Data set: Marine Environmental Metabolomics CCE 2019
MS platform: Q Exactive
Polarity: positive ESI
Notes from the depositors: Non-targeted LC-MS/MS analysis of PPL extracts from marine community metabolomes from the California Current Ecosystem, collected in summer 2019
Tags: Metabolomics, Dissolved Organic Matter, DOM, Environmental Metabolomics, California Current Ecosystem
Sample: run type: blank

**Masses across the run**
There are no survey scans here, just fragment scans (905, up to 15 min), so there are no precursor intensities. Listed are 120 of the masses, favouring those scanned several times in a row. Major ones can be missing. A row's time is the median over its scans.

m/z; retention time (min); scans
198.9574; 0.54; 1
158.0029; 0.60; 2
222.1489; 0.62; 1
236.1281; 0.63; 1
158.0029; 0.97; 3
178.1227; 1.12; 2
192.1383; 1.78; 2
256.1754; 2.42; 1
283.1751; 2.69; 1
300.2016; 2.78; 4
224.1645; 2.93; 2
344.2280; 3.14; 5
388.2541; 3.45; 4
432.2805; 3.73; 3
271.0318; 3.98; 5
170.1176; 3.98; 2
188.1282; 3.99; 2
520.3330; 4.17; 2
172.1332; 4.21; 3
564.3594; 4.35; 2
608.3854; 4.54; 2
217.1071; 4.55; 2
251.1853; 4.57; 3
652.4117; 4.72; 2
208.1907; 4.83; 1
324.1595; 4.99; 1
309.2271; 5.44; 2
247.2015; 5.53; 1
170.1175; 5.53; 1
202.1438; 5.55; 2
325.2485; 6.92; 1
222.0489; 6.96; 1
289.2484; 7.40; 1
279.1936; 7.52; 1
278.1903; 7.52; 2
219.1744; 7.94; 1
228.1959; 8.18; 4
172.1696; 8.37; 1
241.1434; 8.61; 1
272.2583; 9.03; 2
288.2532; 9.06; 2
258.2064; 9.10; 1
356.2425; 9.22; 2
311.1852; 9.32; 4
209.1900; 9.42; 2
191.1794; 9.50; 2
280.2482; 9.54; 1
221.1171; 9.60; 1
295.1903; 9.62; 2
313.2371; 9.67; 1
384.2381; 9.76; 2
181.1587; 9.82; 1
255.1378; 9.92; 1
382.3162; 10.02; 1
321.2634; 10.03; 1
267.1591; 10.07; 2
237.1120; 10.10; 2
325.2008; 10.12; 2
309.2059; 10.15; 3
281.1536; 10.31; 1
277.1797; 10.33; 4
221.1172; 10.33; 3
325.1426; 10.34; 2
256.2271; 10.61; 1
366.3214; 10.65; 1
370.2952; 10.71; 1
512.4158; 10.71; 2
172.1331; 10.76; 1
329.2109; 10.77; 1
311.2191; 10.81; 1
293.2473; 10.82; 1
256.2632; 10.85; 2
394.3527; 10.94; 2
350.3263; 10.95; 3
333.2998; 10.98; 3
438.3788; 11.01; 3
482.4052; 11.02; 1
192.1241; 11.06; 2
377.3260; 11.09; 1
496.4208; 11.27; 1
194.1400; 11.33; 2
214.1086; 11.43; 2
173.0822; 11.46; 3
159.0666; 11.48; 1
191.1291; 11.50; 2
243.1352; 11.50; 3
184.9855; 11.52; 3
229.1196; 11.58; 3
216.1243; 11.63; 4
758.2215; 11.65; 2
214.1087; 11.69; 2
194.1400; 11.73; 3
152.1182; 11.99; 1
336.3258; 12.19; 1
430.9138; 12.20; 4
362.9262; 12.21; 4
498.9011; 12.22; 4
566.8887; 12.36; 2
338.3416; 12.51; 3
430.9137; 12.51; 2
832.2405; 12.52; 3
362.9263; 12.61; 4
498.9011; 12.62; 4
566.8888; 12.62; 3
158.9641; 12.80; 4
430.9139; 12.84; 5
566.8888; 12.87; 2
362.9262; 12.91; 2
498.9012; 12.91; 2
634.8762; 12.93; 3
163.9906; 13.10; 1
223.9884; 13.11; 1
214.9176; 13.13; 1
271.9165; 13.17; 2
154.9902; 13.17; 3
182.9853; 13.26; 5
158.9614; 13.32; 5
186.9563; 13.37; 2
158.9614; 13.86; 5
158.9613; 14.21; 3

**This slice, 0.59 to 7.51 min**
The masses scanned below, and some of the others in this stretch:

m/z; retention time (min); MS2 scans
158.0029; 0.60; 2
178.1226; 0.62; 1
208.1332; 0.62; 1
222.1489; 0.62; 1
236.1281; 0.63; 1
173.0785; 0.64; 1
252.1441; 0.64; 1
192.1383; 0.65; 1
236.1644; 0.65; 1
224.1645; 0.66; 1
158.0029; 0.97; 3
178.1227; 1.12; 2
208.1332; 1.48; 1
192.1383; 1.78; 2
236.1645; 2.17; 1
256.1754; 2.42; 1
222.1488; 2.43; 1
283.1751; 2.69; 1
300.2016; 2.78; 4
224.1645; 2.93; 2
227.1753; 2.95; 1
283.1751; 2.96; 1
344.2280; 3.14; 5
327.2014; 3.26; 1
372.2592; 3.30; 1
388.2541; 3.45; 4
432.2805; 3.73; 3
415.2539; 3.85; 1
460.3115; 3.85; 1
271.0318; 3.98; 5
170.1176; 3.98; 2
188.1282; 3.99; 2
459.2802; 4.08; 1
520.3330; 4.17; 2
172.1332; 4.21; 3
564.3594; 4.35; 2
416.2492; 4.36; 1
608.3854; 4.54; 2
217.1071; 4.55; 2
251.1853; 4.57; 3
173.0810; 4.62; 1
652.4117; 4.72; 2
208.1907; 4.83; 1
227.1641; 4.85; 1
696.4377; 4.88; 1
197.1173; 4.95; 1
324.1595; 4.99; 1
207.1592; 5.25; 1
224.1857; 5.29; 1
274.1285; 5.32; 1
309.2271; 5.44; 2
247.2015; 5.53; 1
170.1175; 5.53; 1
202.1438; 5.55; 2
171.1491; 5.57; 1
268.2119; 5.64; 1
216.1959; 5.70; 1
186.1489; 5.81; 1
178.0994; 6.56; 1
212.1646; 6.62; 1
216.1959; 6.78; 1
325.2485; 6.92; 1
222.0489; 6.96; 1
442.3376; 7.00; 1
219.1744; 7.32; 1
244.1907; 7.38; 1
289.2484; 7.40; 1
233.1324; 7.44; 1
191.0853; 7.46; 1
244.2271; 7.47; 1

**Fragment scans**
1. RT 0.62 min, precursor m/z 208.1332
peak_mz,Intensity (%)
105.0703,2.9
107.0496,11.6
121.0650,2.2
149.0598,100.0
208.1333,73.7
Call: The ion is C12H18NO2+. Confidence 0.99.
Assigned peaks: 107.0496 = C7H7O+ (C5H11NO lost); 149.0598 = C9H9O2+ (C3H9N lost); 208.1333 = C12H18NO2+ (precursor)

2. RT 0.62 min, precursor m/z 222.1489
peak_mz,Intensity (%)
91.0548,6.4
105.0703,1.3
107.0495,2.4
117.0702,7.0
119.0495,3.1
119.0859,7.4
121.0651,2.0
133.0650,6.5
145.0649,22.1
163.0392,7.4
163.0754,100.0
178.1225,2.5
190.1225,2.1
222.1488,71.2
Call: The ion is C13H20NO2+. Confidence 1.00.
Assigned peaks: 91.0548 = C7H7+ (C6H13NO2 lost); 117.0702 = C9H9+ (C4H11NO2 lost); 119.0859 = C9H11+ (C4H9NO2 lost); 133.0650 = C9H9O+ (C4H11NO lost); 145.0649 = C10H9O+; 163.0754 = C10H11O2+ (C3H9N lost); 222.1488 = C13H20NO2+ (precursor)

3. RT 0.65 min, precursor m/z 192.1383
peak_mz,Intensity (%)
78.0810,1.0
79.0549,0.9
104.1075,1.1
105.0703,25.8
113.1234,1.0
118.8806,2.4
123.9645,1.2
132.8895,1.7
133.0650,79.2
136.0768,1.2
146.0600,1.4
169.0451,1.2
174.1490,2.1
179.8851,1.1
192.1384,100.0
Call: The ion is C12H18NO+. Confidence 1.00.
Chance of each structure for C12H18NO [M]+: 46% (4-acetylphenyl)methyl-trimethylazanium, CC(=O)c1ccc(C[N+](C)(C)C)cc1; 6% trimethyl-(2-oxo-3-phenylpropyl)azanium, C[N+](C)(C)CC(=O)Cc1ccccc1; 5% trimethyl-(2-oxo-1-phenylpropyl)azanium, CC(=O)C(c1ccccc1)[N+](C)(C)C; 43% other
Assigned peaks: 105.0703 = C8H9+ (C4H9NO lost); 133.0650 = C9H9O+ (C3H9N lost); 192.1384 = C12H18NO+ (precursor)

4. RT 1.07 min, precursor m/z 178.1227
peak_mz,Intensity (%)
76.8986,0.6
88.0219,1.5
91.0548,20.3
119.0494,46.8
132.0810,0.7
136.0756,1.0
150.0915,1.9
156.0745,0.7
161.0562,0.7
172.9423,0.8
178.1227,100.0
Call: The ion is C11H16NO+. Confidence 1.00.
Chance of each structure for C11H16NO [M]+: 12% [(E)-2-(4-hydroxyphenyl)ethenyl]-trimethylazanium, C[N+](C)(C)C=Cc1ccc(O)cc1; 10% trimethyl(phenacyl)azanium, C[N+](C)(C)CC(=O)c1ccccc1; 6% trimethyl-(4-methylbenzoyl)azanium, Cc1ccc(C(=O)[N+](C)(C)C)cc1; 5% (2-formylphenyl)methyl-trimethylazanium, C[N+](C)(C)Cc1ccccc1C=O; 67% other
Assigned peaks: 91.0548 = C7H7+ (C4H9NO lost); 119.0494 = C8H7O+ (C3H9N lost); 150.0915 = C9H12NO+ (C2H4 lost); 178.1227 = C11H16NO+ (precursor)

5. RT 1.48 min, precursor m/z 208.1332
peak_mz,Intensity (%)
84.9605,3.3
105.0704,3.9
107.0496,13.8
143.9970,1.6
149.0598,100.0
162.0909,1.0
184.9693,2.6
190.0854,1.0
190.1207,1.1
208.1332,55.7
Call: The ion is C12H18NO2+. Confidence 1.00.
Assigned peaks: 107.0496 = C7H7O+ (C5H11NO lost); 149.0598 = C9H9O2+ (C3H9N lost); 208.1332 = C12H18NO2+ (precursor)

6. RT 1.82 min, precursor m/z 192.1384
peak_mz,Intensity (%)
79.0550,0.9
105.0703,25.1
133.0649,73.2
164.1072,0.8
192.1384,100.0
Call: The ion is C12H18NO+. Confidence 1.00.
Chance of each structure for C12H18NO [M]+: 39% trimethyl-[2-(4-methylphenyl)-2-oxoethyl]azanium, Cc1ccc(C(=O)C[N+](C)(C)C)cc1; 61% other
Assigned peaks: 105.0703 = C8H9+ (C4H9NO lost); 133.0649 = C9H9O+ (C3H9N lost); 192.1384 = C12H18NO+ (precursor)

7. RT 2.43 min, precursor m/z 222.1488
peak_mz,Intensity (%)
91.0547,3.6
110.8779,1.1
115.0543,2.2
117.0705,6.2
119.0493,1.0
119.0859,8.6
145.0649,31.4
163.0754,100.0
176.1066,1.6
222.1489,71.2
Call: The ion is C13H20NO2+. Confidence 1.00.
Assigned peaks: 117.0705 = C9H9+ (C4H11NO2 lost); 119.0859 = C9H11+ (C4H9NO2 lost); 145.0649 = C10H9O+; 163.0754 = C10H11O2+ (C3H9N lost); 222.1489 = C13H20NO2+ (precursor)

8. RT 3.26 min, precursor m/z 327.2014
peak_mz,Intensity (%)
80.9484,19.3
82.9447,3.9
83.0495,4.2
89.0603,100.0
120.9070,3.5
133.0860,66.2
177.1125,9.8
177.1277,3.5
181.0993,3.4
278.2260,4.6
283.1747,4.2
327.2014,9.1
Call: heptaethylene glycol, OCCOCCOCCOCCOCCOCCOCCO; C14H30O8, [M+H]+. No standard was run. Confidence 0.96. Class: Organooxygen compounds.
Chance of each structure for C14H30O8 [M+H]+: 96% heptaethylene glycol, OCCOCCOCCOCCOCCOCCOCCO; 4% other
Assigned peaks: 83.0495 = C5H7O+; 89.0603 = C4H9O2+; 133.0860 = C6H13O3+ (C8H18O5 lost); 177.1125 = C8H17O4+ (C6H14O4 lost); 327.2014 = C14H31O8+ (precursor)

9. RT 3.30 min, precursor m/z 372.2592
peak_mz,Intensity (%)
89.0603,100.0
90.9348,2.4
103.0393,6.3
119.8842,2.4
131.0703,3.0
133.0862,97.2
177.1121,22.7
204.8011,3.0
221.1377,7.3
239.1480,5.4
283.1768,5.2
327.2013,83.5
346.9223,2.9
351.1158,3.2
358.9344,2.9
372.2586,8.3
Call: Ion C16H38NO8+, likely [M+NH4]+ of C16H34O8; structure open. Confidence 0.95.
Chance of each structure for C16H34O8 [M+NH4]+: 20% CCOCCOCCOCCOCCOCCOCCOCCO; 80% other
Assigned peaks: 89.0603 = C4H9O2+; 103.0393 = C4H7O3+; 133.0862 = C6H13O3+; 177.1121 = C8H17O4+; 283.1768 = C12H27O7+ (C4H11NO lost); 327.2013 = C14H31O8+ (C2H7N lost); 372.2586 = C16H38NO8+ (precursor)

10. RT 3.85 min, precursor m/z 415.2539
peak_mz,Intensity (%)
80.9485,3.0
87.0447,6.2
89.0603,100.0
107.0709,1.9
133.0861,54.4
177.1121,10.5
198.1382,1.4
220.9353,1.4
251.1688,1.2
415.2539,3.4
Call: Nonaethylene glycol, OCCOCCOCCOCCOCCOCCOCCOCCOCCO; C18H38O10, [M+H]+. No standard was run. Confidence 0.92.
Chance of each structure for C18H38O10 [M+H]+: 92% Nonaethylene glycol, OCCOCCOCCOCCOCCOCCOCCOCCOCCO; 8% other
Assigned peaks: 87.0447 = C4H7O2+; 89.0603 = C4H9O2+; 133.0861 = C6H13O3+; 177.1121 = C8H17O4+; 415.2539 = C18H39O10+ (precursor)

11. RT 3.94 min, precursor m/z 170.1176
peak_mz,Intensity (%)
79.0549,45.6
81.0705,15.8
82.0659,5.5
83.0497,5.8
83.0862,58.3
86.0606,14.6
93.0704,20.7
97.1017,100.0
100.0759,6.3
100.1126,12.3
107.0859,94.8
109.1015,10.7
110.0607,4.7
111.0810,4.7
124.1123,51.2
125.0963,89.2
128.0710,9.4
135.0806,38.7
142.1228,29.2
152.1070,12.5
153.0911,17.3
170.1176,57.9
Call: The ion is C9H16NO2+. Confidence 1.00.
Assigned peaks: 79.0549 = C6H7+ (C3H9NO2 lost); 81.0705 = C6H9+ (C3H7NO2 lost); 82.0659 = C5H8N+ (C4H8O2 lost); 83.0497 = C5H7O+ (C4H9NO lost); 83.0862 = C6H11+ (C3H5NO2 lost); 86.0606 = C4H8NO+ (C5H8O lost); 93.0704 = C7H9+ (C2H7NO2 lost); 97.1017 = C7H13+ (C2H3NO2 lost); 100.0759 = C5H10NO+ (C4H6O lost); 100.1126 = C6H14N+ (C3H2O2 lost); 107.0859 = C8H11+ (CH5NO2 lost); 109.1015 = C8H13+ (CH3NO2 lost); 110.0607 = C6H8NO+ (C3H8O lost); 111.0810 = C7H11O+ (C2H5NO lost); 124.1123 = C8H14N+ (CH2O2 lost); 125.0963 = C8H13O+ (CH3NO lost); 128.0710 = C6H10NO2+ (C3H6 lost); 135.0806 = C9H11O+ (H2O + NH3 lost); 142.1228 = C8H16NO+ (CO lost); 152.1070 = C9H14NO+ (H2O lost); 153.0911 = C9H13O2+ (NH3 lost); 170.1176 = C9H16NO2+ (precursor)

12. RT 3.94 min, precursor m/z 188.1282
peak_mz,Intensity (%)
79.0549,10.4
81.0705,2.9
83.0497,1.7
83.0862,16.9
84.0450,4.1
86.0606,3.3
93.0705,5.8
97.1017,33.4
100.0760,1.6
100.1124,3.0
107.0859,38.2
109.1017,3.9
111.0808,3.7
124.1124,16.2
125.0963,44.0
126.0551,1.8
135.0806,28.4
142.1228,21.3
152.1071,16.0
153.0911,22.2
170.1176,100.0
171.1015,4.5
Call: Tentatively 9-amino-9-oxononanoic acid, NC(=O)CCCCCCCC(=O)O (C9H17NO3, [M+H]+). Confidence 0.53.
Chance of each structure for C9H17NO3 [M+H]+: 53% 9-amino-9-oxononanoic acid, NC(=O)CCCCCCCC(=O)O; 7% 8-amino-7-oxononanoic acid, CC(N)C(=O)CCCCCC(=O)O; 5% 8-amino-2-methyl-8-oxooctanoic acid, CC(CCCCCC(N)=O)C(=O)O; 35% other
Assigned peaks: 79.0549 = C6H7+; 83.0862 = C6H11+ (C3H7NO3 lost); 84.0450 = C4H6NO+ (C5H12O2 lost); 93.0705 = C7H9+; 97.1017 = C7H13+ (C2H5NO3 lost); 107.0859 = C8H11+; 124.1124 = C8H14N+ (CH2O2 + H2O lost); 125.0963 = C8H13O+ (CH5NO2 lost); 135.0806 = C9H11O+ (2 H2O + NH3 lost); 142.1228 = C8H16NO+ (CH2O2 lost); 152.1071 = C9H14NO+ (2 H2O lost); 153.0911 = C9H13O2+ (H2O + NH3 lost); 170.1176 = C9H16NO2+ (H2O lost); 171.1015 = C9H15O3+ (NH3 lost)

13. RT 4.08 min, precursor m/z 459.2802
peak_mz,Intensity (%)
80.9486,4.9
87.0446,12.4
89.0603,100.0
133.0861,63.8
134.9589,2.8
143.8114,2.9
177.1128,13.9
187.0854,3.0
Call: decaethylene glycol, OCCOCCOCCOCCOCCOCCOCCOCCOCCOCCO; C20H42O11, [M+H]+. No standard was run. Confidence 0.91.
Chance of each structure for C20H42O11 [M+H]+: 91% decaethylene glycol, OCCOCCOCCOCCOCCOCCOCCOCCOCCOCCO; 9% other
Assigned peaks: 87.0446 = C4H7O2+; 89.0603 = C4H9O2+; 133.0861 = C6H13O3+; 177.1128 = C8H17O4+

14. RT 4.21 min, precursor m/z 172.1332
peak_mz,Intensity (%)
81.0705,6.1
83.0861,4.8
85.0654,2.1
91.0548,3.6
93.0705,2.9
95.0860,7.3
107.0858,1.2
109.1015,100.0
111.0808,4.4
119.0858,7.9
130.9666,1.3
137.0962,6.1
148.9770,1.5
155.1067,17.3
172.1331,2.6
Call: Ion C9H18NO2+, likely [M+NH4]+ of C9H14O2; structure open. Confidence 0.83.
Assigned peaks: 81.0705 = C6H9+ (C3H9NO2 lost); 83.0861 = C6H11+ (C3H7NO2 lost); 95.0860 = C7H11+ (C2H7NO2 lost); 109.1015 = C8H13+ (CH5NO2 lost); 111.0808 = C7H11O+ (C2H7NO lost); 119.0858 = C9H11+ (2 H2O + NH3 lost); 137.0962 = C9H13O+ (H2O + NH3 lost); 155.1067 = C9H15O2+ (NH3 lost); 172.1331 = C9H18NO2+ (precursor)

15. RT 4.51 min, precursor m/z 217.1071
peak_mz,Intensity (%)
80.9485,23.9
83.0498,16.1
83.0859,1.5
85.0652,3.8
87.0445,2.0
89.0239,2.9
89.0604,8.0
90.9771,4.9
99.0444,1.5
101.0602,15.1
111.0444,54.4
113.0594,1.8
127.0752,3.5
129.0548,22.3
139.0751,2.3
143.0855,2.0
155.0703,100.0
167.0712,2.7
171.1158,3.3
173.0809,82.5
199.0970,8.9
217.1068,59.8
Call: The ion is C10H17O5+. Confidence 0.99.
Assigned peaks: 83.0498 = C5H7O+ (C5H10O4 lost); 89.0604 = C4H9O2+ (C6H8O3 lost); 101.0602 = C5H9O2+ (C5H8O3 lost); 111.0444 = C6H7O2+ (C4H10O3 lost); 129.0548 = C6H9O3+ (C4H8O2 lost); 155.0703 = C8H11O3+ (C2H6O2 lost); 173.0809 = C8H13O4+ (C2H4O lost); 199.0970 = C10H15O4+ (H2O lost); 217.1068 = C10H17O5+ (precursor)

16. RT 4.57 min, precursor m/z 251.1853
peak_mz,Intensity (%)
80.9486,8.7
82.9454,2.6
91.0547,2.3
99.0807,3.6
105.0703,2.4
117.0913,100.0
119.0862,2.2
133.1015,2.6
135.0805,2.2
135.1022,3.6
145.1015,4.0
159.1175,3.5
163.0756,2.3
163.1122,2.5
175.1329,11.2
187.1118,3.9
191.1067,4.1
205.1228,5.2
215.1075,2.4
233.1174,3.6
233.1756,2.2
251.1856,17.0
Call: Ion C12H27O5+, likely [M+H]+ of C12H26O5; structure open. Confidence 0.95.
Chance of each structure for C12H26O5 [M+H]+: 29% CC(O)COCC(C)OC(C)COCC(C)O; 18% Tetrapropylene glycol, CC(O)COC(C)COC(C)COC(C)CO; 17% CC(O)COC(C)COCC(C)OCC(C)O; 9% 1-[2-[2-(2-hydroxypropoxy)propoxy]propoxy]propan-2-ol, CC(O)COCC(C)OCC(C)OCC(C)O; 9% 3-[3-[3-(3-hydroxypropoxy)propoxy]propoxy]propan-1-ol, OCCCOCCCOCCCOCCCO; 18% other
Assigned peaks: 117.0913 = C6H13O2+ (C6H14O3 lost); 175.1329 = C9H19O3+ (C3H8O2 lost); 251.1856 = C12H27O5+ (precursor)

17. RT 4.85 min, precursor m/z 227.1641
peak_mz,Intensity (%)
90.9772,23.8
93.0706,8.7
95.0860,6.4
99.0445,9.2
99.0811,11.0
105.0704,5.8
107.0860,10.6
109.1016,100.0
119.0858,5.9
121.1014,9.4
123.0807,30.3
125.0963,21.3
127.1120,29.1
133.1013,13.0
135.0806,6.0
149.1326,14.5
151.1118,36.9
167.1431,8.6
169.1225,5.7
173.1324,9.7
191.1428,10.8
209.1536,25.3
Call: Ion C13H23O3+, likely [M+H]+ of C13H22O3; structure open. Confidence 0.90.
Chance of each structure for C13H22O3 [M+H]+: 19% 6,6-dimethyl-2,5,10-undecanetrione, CC(=O)CCCC(C)(C)C(=O)CCC(C)=O; 81% other
Assigned peaks: 93.0706 = C7H9+ (C6H14O3 lost); 95.0860 = C7H11+ (C6H12O3 lost); 99.0445 = C5H7O2+ (C8H16O lost); 99.0811 = C6H11O+ (C7H12O2 lost); 105.0704 = C8H9+; 107.0860 = C8H11+ (C5H12O3 lost); 109.1016 = C8H13+ (C5H10O3 lost); 119.0858 = C9H11+; 121.1014 = C9H13+ (C4H10O3 lost); 123.0807 = C8H11O+ (C5H12O2 lost); 125.0963 = C8H13O+ (C5H10O2 lost); 127.1120 = C8H15O+ (C5H8O2 lost); 133.1013 = C10H13+; 149.1326 = C11H17+ (C2H6O3 lost); 151.1118 = C10H15O+ (C3H8O2 lost); 167.1431 = C11H19O+ (C2H4O2 lost); 169.1225 = C10H17O2+ (C3H6O lost); 173.1324 = C13H17+ (3 H2O lost); 191.1428 = C13H19O+ (2 H2O lost); 209.1536 = C13H21O2+ (H2O lost)

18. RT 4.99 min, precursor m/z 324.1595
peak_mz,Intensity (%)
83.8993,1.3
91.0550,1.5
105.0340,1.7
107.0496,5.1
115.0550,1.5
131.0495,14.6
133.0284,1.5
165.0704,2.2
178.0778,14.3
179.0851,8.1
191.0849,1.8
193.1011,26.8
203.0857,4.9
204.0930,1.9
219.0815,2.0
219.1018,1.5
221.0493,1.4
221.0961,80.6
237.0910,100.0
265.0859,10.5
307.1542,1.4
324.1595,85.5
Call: The ion is C20H22NO3+. Confidence 1.00.
Assigned peaks: 107.0496 = C7H7O+; 131.0495 = C9H7O+ (C11H15NO2 lost); 178.0778 = C14H10+•; 193.1011 = C15H13+ (C5H9NO3 lost); 203.0857 = C16H11+ (C4H11NO3 lost); 221.0961 = C16H13O+ (C4H9NO2 lost); 237.0910 = C16H13O2+ (C4H9NO lost); 265.0859 = C17H13O3+ (C3H9N lost); 324.1595 = C20H22NO3+ (precursor)

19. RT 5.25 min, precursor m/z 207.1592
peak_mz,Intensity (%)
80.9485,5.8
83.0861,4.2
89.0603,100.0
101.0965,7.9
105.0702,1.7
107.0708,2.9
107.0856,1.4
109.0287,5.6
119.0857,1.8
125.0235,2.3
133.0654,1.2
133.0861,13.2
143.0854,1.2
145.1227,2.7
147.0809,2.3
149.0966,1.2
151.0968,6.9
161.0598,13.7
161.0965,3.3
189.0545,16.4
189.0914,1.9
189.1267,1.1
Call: Triethylene glycol monobutyl ether, CCCCOCCOCCOCCO; C10H22O4, [M+H]+. No standard was run. Confidence 0.94. Class: Organooxygen compounds.
Chance of each structure for C10H22O4 [M+H]+: 94% Triethylene glycol monobutyl ether, CCCCOCCOCCOCCO; 6% other
Assigned peaks: 83.0861 = C6H11+; 89.0603 = C4H9O2+ (C6H14O2 lost); 101.0965 = C6H13O+ (C4H10O3 lost); 133.0861 = C6H13O3+ (C4H10O lost); 151.0968 = C6H15O4+ (C4H8 lost)

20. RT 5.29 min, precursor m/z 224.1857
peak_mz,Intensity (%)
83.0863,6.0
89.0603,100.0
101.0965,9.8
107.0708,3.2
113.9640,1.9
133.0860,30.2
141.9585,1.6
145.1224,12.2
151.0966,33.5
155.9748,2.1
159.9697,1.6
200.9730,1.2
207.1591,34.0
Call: Comes out with scan 19, and together they fit one molecule, C10H22O4, as [M+H]+ there and [M+NH4]+ here. Triethylene glycol monobutyl ether, CCCCOCCOCCOCCO; C10H22O4, [M+NH4]+. No standard was run. Confidence 0.96.
Chance of each structure for C10H22O4 [M+NH4]+: 96% Triethylene glycol monobutyl ether, CCCCOCCOCCOCCO; 4% other
Assigned peaks: 83.0863 = C6H11+; 89.0603 = C4H9O2+; 101.0965 = C6H13O+; 145.1224 = C8H17O2+; 151.0966 = C6H15O4+ (C4H11N lost); 207.1591 = C10H23O4+ (NH3 lost)

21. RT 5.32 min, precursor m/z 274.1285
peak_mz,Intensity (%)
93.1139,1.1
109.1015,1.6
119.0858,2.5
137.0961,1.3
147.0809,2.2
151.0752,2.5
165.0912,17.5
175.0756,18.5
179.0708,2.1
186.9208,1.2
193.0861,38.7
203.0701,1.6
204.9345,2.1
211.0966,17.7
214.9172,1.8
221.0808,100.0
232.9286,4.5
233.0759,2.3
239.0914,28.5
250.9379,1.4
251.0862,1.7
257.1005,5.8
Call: The ion is C12H20NO6+. Confidence 1.00.
Assigned peaks: 165.0912 = C10H13O2+ (C2H7NO4 lost); 175.0756 = C11H11O2+; 193.0861 = C11H13O3+; 211.0966 = C11H15O4+ (CH5NO2 lost); 221.0808 = C12H13O4+ (2 H2O + NH3 lost); 239.0914 = C12H15O5+ (H2O + NH3 lost)

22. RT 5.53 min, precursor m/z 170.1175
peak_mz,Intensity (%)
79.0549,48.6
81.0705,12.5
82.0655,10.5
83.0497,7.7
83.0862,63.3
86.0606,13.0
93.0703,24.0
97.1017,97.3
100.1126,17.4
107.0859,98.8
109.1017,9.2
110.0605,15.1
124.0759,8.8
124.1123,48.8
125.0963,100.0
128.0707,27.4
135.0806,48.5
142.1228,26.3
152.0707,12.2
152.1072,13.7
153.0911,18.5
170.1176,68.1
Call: The ion is C9H16NO2+. May be an in-source fragment. Confidence 1.00.
Assigned peaks: 79.0549 = C6H7+ (C3H9NO2 lost); 81.0705 = C6H9+ (C3H7NO2 lost); 82.0655 = C5H8N+ (C4H8O2 lost); 83.0497 = C5H7O+ (C4H9NO lost); 83.0862 = C6H11+ (C3H5NO2 lost); 86.0606 = C4H8NO+ (C5H8O lost); 93.0703 = C7H9+ (C2H7NO2 lost); 97.1017 = C7H13+ (C2H3NO2 lost); 100.1126 = C6H14N+ (C3H2O2 lost); 107.0859 = C8H11+ (CH5NO2 lost); 109.1017 = C8H13+ (CH3NO2 lost); 110.0605 = C6H8NO+ (C3H8O lost); 124.0759 = C7H10NO+ (C2H6O lost); 124.1123 = C8H14N+ (CH2O2 lost); 125.0963 = C8H13O+ (CH3NO lost); 128.0707 = C6H10NO2+ (C3H6 lost); 135.0806 = C9H11O+ (H2O + NH3 lost); 142.1228 = C8H16NO+ (CO lost); 152.1072 = C9H14NO+ (H2O lost); 153.0911 = C9H13O2+ (NH3 lost); 170.1176 = C9H16NO2+ (precursor)

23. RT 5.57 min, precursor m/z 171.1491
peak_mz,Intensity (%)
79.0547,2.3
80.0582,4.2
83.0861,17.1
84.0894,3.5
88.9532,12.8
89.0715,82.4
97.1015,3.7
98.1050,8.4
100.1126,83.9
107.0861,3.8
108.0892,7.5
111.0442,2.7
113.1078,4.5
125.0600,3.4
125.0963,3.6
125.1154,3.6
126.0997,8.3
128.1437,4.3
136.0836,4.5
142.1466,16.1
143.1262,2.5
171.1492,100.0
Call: Ion C9H19N2O+, likely [M+H]+ of C9H18N2O; structure open. Confidence 0.95.
Assigned peaks: 83.0861 = C6H11+ (C3H8N2O lost); 89.0715 = C3H9N2O+ (C6H10 lost); 97.1015 = C7H13+ (C2H6N2O lost); 100.1126 = C6H14N+ (C3H5NO lost); 107.0861 = C8H11+; 113.1078 = C6H13N2+ (C3H6O lost); 125.0963 = C8H13O+ (CH6N2 lost); 128.1437 = C8H18N+ (HNCO lost); 171.1492 = C9H19N2O+ (precursor)

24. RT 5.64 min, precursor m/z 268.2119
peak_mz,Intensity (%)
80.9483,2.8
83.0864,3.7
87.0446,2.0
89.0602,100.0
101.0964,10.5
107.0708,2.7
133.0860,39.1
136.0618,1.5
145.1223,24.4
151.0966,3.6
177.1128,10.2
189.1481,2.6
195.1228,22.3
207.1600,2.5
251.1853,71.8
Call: Tetraethyleneglycol monobutyl ether, CCCCOCCOCCOCCOCCO; C12H26O5, [M+NH4]+. No standard was run. Confidence 0.92.
Chance of each structure for C12H26O5 [M+NH4]+: 92% Tetraethyleneglycol monobutyl ether, CCCCOCCOCCOCCOCCO; 8% other
Assigned peaks: 89.0602 = C4H9O2+; 101.0964 = C6H13O+; 133.0860 = C6H13O3+; 145.1223 = C8H17O2+; 195.1228 = C8H19O5+ (C4H11N lost); 251.1853 = C12H27O5+ (NH3 lost)

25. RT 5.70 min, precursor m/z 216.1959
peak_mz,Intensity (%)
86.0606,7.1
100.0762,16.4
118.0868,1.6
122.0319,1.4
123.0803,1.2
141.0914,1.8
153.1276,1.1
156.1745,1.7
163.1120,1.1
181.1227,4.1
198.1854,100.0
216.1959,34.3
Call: Ion C12H26NO2+, likely [M+H]+ of C12H25NO2; structure open. Confidence 0.98.
Assigned peaks: 86.0606 = C4H8NO+ (C8H18O lost); 100.0762 = C5H10NO+ (C7H16O lost); 198.1854 = C12H24NO+ (H2O lost); 216.1959 = C12H26NO2+ (precursor)

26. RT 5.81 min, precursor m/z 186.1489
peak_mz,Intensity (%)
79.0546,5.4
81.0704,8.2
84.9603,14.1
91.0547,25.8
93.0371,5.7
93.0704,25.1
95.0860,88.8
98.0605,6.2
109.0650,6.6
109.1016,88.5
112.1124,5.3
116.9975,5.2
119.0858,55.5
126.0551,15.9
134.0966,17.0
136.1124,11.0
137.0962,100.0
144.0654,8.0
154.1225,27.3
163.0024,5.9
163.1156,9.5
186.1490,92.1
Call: The ion is C10H20NO2+. Confidence 1.00.
Assigned peaks: 79.0546 = C6H7+; 81.0704 = C6H9+ (C4H11NO2 lost); 91.0547 = C7H7+; 93.0704 = C7H9+; 95.0860 = C7H11+ (C3H9NO2 lost); 98.0605 = C5H8NO+ (C5H12O lost); 109.0650 = C7H9O+; 109.1016 = C8H13+ (C2H7NO2 lost); 112.1124 = C7H14N+ (C3H6O2 lost); 119.0858 = C9H11+; 134.0966 = C9H12N+; 136.1124 = C9H14N+; 137.0962 = C9H13O+; 154.1225 = C9H16NO+ (CH4O lost); 186.1490 = C10H20NO2+ (precursor)

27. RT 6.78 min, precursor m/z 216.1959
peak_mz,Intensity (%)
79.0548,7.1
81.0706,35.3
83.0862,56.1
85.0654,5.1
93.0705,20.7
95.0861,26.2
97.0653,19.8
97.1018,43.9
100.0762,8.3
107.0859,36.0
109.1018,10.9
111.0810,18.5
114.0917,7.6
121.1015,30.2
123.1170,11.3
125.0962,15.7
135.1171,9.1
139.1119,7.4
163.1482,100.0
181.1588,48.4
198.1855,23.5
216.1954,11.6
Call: The ion is C12H26NO2+. Confidence 1.00.
Assigned peaks: 79.0548 = C6H7+; 81.0706 = C6H9+; 83.0862 = C6H11+ (C6H15NO2 lost); 85.0654 = C5H9O+ (C7H17NO lost); 93.0705 = C7H9+; 95.0861 = C7H11+; 97.0653 = C6H9O+; 97.1018 = C7H13+ (C5H13NO2 lost); 100.0762 = C5H10NO+ (C7H16O lost); 107.0859 = C8H11+; 109.1018 = C8H13+; 111.0810 = C7H11O+; 114.0917 = C6H12NO+ (C6H14O lost); 121.1015 = C9H13+; 123.1170 = C9H15+; 135.1171 = C10H15+; 139.1119 = C9H15O+; 163.1482 = C12H19+ (2 H2O + NH3 lost); 181.1588 = C12H21O+ (H2O + NH3 lost); 198.1855 = C12H24NO+ (H2O lost); 216.1954 = C12H26NO2+ (precursor)

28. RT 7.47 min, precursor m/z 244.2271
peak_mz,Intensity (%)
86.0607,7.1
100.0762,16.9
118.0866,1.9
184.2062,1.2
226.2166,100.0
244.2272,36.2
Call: Ion C14H30NO2+, likely [M+H]+ of C14H29NO2; structure open. Confidence 0.95.
Assigned peaks: 86.0607 = C4H8NO+ (C10H22O lost); 100.0762 = C5H10NO+ (C9H20O lost); 226.2166 = C14H28NO+ (H2O lost); 244.2272 = C14H30NO2+ (precursor)

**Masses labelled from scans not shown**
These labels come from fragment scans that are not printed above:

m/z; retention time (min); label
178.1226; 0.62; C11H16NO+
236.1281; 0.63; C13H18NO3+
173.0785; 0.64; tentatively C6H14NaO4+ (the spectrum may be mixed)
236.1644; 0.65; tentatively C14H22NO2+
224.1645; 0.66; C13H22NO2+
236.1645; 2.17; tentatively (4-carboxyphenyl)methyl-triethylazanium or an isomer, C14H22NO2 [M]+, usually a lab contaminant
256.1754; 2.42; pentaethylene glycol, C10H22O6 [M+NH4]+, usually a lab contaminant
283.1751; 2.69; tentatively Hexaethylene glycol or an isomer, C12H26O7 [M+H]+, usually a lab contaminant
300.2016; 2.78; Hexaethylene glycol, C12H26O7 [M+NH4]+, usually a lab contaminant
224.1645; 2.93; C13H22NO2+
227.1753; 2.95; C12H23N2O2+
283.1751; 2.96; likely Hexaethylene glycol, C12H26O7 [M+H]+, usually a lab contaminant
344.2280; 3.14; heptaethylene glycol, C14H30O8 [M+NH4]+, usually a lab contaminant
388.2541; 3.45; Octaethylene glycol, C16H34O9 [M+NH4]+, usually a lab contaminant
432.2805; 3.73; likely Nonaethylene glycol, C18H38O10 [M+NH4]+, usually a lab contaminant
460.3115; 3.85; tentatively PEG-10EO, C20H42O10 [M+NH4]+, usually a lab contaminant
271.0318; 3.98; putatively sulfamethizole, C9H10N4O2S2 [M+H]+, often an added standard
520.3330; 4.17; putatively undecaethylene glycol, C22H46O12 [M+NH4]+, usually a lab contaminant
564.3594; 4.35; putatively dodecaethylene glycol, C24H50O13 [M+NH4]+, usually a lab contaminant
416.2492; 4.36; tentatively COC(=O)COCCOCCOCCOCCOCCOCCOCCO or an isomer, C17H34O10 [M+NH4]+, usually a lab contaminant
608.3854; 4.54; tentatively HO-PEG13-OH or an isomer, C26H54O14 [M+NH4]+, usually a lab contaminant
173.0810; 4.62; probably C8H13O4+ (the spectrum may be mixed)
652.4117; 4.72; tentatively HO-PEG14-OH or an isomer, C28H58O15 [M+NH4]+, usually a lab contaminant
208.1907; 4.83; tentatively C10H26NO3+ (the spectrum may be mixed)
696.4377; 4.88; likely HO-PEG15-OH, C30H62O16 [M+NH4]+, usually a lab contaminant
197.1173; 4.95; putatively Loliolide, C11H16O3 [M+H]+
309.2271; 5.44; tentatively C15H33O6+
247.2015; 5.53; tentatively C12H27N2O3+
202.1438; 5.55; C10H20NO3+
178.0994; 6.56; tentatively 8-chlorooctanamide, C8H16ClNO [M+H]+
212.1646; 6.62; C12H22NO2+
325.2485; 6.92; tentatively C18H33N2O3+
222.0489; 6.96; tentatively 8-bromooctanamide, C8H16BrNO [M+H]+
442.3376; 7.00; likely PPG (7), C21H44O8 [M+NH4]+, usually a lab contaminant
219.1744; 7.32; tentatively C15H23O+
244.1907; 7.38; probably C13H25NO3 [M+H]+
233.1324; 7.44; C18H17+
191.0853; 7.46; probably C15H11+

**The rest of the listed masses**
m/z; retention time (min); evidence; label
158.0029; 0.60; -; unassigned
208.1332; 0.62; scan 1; C12H18NO2+
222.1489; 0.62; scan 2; C13H20NO2+
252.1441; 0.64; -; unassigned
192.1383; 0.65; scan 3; C12H18NO+
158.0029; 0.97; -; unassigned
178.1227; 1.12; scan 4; C11H16NO+
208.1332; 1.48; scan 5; C12H18NO2+
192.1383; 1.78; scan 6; C12H18NO+
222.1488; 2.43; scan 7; C13H20NO2+
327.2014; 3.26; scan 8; heptaethylene glycol, C14H30O8 [M+H]+, usually a lab contaminant
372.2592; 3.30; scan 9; probably C16H34O8 [M+NH4]+
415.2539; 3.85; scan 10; Nonaethylene glycol, C18H38O10 [M+H]+, usually a lab contaminant
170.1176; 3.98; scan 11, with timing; probably [M+H-H2O]+ of the molecule that gives 188.1282 (tentatively 9-amino-9-oxononanoic acid)
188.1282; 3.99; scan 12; tentatively 9-amino-9-oxononanoic acid, C9H17NO3 [M+H]+
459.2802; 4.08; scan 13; decaethylene glycol, C20H42O11 [M+H]+, usually a lab contaminant
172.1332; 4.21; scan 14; probably C9H14O2 [M+NH4]+
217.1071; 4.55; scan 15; C10H17O5+
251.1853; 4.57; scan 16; probably C12H26O5 [M+H]+
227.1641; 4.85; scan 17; probably C13H22O3 [M+H]+
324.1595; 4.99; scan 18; C20H22NO3+
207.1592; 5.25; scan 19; Triethylene glycol monobutyl ether, C10H22O4 [M+H]+, usually a lab contaminant
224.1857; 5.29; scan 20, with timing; probably [M+NH4]+ of the molecule that gives 207.1592 (Triethylene glycol monobutyl ether), usually a lab contaminant
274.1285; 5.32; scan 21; C12H20NO6+
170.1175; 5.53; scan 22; C9H16NO2+
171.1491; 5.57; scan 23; probably C9H18N2O [M+H]+
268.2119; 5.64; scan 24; Tetraethyleneglycol monobutyl ether, C12H26O5 [M+NH4]+, usually a lab contaminant
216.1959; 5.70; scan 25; probably C12H25NO2 [M+H]+
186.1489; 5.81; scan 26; C10H20NO2+
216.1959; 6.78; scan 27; C12H26NO2+
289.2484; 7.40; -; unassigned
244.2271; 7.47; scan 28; probably C14H29NO2 [M+H]+

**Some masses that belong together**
- At 3.99 min, 2 masses probably come from one molecule, tentatively 9-amino-9-oxononanoic acid (C9H17NO3): 188.1282 [M+H]+ and 170.1176 [M+H-H2O]+.
- At 5.25 min, 2 masses probably come from one molecule, Triethylene glycol monobutyl ether (C10H22O4), usually a lab contaminant: 207.1592 [M+H]+ and 224.1857 [M+NH4]+.